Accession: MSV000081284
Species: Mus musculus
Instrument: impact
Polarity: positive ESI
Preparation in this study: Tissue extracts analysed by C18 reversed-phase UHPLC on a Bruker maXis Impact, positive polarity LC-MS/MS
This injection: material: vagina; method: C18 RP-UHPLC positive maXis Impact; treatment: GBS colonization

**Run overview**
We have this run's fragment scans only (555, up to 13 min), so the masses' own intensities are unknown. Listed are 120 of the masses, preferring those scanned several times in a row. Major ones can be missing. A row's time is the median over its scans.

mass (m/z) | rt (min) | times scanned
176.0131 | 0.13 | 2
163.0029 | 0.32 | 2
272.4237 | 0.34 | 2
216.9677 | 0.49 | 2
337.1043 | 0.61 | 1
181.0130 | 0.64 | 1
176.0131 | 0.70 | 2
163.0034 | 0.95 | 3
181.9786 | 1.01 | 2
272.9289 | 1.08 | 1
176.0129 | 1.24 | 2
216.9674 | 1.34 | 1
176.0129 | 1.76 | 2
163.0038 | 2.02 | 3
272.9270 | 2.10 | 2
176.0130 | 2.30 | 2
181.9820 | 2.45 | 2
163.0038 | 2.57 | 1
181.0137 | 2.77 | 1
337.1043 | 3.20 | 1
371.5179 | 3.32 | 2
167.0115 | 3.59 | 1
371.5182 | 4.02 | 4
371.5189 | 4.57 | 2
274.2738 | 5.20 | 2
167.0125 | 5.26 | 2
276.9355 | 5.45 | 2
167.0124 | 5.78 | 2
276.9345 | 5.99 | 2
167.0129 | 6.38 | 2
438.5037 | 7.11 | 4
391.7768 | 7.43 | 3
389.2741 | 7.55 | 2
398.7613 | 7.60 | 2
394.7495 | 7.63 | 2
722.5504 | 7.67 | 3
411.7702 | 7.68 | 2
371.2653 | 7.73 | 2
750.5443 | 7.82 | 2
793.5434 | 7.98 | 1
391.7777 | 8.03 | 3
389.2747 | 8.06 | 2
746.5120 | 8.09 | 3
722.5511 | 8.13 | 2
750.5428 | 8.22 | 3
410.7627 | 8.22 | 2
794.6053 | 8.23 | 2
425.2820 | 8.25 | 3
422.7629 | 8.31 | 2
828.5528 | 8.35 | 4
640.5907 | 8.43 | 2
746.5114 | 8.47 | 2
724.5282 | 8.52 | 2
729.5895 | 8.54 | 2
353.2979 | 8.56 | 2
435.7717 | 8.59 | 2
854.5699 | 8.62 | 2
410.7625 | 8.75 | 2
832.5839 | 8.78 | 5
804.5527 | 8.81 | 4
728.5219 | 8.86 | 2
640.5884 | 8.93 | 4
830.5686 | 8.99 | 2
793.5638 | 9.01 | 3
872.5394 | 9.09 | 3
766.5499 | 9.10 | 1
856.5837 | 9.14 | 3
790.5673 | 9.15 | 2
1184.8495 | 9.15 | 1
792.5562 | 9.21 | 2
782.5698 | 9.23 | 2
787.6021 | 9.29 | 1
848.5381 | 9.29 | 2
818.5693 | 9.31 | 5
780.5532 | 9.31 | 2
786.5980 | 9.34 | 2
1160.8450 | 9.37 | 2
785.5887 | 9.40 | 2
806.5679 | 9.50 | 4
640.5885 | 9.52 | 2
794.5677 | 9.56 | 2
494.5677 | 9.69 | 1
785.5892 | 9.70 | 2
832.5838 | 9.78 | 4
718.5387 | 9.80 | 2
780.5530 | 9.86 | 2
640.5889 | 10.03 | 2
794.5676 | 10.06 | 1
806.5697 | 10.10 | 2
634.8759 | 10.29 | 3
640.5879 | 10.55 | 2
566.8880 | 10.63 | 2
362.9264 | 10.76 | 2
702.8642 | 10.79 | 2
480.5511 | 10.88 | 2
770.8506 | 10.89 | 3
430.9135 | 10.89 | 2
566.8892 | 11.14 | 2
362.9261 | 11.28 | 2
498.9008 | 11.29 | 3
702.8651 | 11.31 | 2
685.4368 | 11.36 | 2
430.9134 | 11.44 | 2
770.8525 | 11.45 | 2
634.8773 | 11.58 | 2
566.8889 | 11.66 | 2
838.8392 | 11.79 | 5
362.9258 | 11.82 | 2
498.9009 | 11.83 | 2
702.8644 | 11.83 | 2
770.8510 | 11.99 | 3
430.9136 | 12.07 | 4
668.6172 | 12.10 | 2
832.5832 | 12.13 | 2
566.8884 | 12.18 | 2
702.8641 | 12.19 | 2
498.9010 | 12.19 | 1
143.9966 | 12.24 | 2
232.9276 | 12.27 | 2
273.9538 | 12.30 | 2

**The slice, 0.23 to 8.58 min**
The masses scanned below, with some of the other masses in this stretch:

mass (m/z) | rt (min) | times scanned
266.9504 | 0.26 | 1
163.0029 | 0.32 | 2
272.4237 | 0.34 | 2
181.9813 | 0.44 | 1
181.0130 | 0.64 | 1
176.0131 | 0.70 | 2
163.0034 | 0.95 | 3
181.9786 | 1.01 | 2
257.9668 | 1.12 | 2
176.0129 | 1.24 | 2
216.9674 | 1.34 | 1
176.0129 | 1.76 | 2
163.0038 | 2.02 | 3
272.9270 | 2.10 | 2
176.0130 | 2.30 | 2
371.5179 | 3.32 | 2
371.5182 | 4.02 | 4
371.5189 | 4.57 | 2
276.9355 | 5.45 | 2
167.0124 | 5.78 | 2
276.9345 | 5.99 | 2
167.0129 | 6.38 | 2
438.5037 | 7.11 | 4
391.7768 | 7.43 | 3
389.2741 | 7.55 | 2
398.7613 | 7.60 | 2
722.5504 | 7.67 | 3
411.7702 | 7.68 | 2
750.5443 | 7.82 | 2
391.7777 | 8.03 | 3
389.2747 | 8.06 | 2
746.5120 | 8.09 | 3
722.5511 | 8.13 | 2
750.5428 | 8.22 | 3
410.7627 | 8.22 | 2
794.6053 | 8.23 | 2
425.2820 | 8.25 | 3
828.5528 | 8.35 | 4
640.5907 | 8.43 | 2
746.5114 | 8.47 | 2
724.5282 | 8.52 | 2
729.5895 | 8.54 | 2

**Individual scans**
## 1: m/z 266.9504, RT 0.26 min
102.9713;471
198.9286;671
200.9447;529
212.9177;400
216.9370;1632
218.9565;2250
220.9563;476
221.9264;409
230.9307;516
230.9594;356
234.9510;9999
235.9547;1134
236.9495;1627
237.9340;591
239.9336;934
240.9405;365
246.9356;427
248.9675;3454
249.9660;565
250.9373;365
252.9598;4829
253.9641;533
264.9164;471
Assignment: Likely inorganic or metal-containing ion. Confidence 0.80.

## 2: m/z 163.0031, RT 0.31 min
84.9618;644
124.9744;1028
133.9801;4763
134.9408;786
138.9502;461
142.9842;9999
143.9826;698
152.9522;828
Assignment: Likely inorganic or metal-containing ion. Confidence 0.80.

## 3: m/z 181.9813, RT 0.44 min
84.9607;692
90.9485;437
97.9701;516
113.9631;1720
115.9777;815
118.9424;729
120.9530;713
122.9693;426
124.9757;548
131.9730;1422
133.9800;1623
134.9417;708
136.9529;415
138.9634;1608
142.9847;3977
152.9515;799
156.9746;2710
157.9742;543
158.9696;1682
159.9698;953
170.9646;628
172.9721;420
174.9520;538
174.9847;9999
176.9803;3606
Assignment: Likely inorganic or metal-containing ion. Confidence 0.80.

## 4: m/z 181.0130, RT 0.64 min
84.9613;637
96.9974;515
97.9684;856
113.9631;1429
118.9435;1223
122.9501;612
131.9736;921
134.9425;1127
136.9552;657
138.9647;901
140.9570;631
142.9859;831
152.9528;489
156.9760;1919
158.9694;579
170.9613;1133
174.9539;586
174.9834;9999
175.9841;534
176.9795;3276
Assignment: Likely inorganic or metal-containing ion. Confidence 0.80.

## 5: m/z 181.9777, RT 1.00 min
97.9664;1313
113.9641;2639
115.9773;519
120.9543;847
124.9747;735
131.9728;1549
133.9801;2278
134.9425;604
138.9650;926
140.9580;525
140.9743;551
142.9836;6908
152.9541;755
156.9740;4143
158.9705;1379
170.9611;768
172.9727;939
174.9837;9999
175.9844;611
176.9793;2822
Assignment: Likely inorganic or metal-containing ion. Confidence 0.80.

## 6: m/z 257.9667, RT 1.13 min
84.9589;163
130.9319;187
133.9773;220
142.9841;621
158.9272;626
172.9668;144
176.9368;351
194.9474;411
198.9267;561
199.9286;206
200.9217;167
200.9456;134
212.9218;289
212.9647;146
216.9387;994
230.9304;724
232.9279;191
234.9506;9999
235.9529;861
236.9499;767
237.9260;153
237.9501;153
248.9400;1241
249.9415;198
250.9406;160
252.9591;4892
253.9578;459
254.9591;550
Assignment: Likely inorganic or metal-containing ion. Confidence 0.80.

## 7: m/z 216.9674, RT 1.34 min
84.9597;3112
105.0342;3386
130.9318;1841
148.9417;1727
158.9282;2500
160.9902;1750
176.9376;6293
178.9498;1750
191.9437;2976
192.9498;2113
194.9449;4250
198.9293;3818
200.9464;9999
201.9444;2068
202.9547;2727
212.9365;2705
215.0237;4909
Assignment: Likely inorganic or metal-containing ion. Confidence 0.80.

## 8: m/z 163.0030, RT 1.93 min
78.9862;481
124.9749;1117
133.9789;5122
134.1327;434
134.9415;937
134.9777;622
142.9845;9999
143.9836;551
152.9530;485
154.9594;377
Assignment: Likely inorganic or metal-containing ion. Confidence 0.80.

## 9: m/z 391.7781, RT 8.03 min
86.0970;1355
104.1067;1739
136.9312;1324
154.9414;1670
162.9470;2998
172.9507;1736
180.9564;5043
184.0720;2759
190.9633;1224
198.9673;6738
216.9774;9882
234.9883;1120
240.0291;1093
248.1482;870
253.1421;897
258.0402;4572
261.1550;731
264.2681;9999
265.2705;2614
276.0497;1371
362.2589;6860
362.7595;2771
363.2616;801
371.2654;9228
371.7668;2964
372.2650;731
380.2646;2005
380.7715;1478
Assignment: Formula: undetermined. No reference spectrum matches.

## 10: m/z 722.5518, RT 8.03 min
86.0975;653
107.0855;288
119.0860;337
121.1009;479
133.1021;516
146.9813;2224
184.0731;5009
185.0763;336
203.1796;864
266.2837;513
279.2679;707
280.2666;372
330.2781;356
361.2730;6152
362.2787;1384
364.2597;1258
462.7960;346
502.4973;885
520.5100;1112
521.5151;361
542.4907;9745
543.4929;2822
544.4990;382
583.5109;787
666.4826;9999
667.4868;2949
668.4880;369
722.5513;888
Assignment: Neutral losses: C6H12O6 to 542.4907. Formula: undetermined. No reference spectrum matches.

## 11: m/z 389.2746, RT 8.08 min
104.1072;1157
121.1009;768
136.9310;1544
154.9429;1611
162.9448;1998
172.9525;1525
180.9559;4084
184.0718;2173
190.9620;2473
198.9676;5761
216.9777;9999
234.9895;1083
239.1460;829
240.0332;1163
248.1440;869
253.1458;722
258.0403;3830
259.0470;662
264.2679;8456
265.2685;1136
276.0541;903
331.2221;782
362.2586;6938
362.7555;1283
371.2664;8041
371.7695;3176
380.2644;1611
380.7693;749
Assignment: Formula: undetermined. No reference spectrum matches.

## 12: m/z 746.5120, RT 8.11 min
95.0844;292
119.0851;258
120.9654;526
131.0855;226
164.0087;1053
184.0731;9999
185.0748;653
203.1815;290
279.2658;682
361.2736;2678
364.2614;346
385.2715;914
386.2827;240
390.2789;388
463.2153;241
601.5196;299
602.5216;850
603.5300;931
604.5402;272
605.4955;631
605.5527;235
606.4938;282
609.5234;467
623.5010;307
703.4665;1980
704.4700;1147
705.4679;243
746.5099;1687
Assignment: Tentative composition C41H74NNaO7P+. Confidence 0.59.
Peak formulas, by exact mass:
- 164.0087: C2H8NNaO4P+
- 279.2658: C17H36NaO+
- 609.5234: C39H70NaO3+ (C2H4NO4P lost)
- 703.4665: C39H69NaO7P+ (C2H5N lost)
- 746.5099: C41H74NNaO7P+ precursor

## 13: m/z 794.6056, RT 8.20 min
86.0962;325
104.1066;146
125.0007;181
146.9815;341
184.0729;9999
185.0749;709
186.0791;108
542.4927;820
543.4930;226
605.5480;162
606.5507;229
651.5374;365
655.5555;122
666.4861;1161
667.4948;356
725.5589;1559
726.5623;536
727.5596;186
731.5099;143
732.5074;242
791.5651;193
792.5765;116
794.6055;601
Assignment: Ion C46H85NO7P+, likely [M+H]+ of C46H84NO7P; structure open. Confidence 0.94. Class: Glycerophospholipids.
Peak formulas, by exact mass:
- 184.0729: C5H15NO4P+
- 542.4927: C36H64NO2+
- 666.4861: C38H69NO6P+ (C8H16O lost)
- 794.6055: C46H85NO7P+ precursor

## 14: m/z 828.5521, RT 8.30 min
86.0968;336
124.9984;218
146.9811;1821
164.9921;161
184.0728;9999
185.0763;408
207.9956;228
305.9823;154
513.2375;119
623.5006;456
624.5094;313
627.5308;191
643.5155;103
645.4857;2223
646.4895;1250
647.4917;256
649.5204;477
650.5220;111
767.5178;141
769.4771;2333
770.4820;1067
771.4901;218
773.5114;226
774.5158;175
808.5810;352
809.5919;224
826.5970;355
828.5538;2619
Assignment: Tentative composition C46H80NNaO8P+. Confidence 0.89. Class: Glycerophospholipids.
Peak formulas, by exact mass:
- 146.9811: C2H5NaO4P+
- 769.4771: C43H71NaO8P+ (C3H9N lost)
- 828.5538: C46H80NNaO8P+ precursor

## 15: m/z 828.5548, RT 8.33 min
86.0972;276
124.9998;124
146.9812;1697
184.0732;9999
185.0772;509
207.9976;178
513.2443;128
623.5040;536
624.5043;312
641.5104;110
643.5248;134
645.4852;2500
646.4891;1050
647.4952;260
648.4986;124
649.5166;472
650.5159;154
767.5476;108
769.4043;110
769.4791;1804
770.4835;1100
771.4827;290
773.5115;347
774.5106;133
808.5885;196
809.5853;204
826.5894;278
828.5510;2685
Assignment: Tentative composition C46H80NNaO8P+. Confidence 0.89. Class: Glycerophospholipids.
Peak formulas, by exact mass:
- 146.9812: C2H5NaO4P+
- 769.4791: C43H71NaO8P+ (C3H9N lost)
- 770.4835: C43H72NaO8P+•
- 828.5510: C46H80NNaO8P+ precursor

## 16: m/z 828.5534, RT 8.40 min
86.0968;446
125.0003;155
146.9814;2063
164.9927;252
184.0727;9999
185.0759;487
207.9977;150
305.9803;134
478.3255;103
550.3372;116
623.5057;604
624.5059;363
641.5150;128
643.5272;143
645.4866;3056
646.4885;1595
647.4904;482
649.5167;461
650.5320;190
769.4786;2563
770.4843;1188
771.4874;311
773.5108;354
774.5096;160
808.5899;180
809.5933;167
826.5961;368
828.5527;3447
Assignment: Tentative composition C46H80NNaO8P+. Confidence 0.89. Class: Glycerophospholipids.
Peak formulas, by exact mass:
- 86.0968: C5H12N+
- 146.9814: C2H5NaO4P+
- 769.4786: C43H71NaO8P+ (C3H9N lost)
- 828.5527: C46H80NNaO8P+ precursor

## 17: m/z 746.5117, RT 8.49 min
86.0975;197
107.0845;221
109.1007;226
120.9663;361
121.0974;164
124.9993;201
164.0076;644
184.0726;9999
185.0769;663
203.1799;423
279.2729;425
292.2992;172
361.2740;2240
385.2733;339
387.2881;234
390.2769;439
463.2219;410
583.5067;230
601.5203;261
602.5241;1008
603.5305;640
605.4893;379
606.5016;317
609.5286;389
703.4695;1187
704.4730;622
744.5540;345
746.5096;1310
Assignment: Tentative composition C41H74NNaO7P+. Confidence 0.59.
Peak formulas, by exact mass:
- 164.0076: C2H8NNaO4P+
- 203.1799: C15H23+
- 463.2219: C23H37NaO6P+
- 703.4695: C39H69NaO7P+ (C2H5N lost)
- 746.5096: C41H74NNaO7P+ precursor

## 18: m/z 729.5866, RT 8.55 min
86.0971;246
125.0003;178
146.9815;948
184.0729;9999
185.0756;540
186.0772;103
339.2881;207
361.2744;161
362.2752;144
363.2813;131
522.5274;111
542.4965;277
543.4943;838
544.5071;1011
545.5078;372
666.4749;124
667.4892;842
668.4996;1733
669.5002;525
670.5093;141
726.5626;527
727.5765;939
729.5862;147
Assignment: A weak lead: SM 36:2;O2, C41H81N2O6P, [M+H]+. Confidence 0.61.
Peak formulas, by exact mass:
- 184.0729: C5H15NO4P+
- 543.4943: C33H68O3P+ (C8H14N2O3 lost)
- 729.5862: C41H82N2O6P+ precursor

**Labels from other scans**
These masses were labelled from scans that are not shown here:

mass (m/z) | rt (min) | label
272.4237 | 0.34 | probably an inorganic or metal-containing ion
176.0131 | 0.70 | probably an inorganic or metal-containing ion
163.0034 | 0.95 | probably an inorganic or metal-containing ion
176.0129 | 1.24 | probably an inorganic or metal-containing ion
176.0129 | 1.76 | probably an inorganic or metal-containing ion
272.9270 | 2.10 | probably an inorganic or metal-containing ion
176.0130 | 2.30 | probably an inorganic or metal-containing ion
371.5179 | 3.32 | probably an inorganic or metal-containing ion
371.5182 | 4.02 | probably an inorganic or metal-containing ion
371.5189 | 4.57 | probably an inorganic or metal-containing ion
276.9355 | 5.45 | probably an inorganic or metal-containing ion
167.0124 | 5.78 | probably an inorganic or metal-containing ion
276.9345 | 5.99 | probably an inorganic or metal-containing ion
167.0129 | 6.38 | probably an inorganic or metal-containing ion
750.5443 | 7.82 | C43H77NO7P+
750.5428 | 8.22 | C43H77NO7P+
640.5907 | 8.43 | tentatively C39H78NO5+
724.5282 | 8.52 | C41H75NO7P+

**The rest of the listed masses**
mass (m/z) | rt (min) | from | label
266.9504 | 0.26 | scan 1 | probably an inorganic or metal-containing ion
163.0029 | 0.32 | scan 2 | probably an inorganic or metal-containing ion
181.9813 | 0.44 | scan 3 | probably an inorganic or metal-containing ion
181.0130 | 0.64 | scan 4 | probably an inorganic or metal-containing ion
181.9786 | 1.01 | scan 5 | probably an inorganic or metal-containing ion
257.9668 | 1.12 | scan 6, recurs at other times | probably an inorganic or metal-containing ion (perhaps background, or a peak's tail)
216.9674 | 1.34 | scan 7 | probably an inorganic or metal-containing ion
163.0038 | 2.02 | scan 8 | probably an inorganic or metal-containing ion
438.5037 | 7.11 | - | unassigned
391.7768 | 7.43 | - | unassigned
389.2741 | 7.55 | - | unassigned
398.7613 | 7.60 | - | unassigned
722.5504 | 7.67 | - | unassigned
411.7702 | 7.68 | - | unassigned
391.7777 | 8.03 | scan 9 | unassigned
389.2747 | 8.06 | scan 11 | unassigned
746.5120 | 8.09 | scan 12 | tentatively C41H74NNaO7P+
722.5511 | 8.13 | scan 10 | unassigned
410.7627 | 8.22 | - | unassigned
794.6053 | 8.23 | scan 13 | probably C46H84NO7P [M+H]+
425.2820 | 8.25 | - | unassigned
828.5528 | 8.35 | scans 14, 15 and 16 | tentatively C46H80NNaO8P+
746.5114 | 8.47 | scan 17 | tentatively C41H74NNaO7P+
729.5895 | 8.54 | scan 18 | tentatively SM 36:2;O2, C41H81N2O6P [M+H]+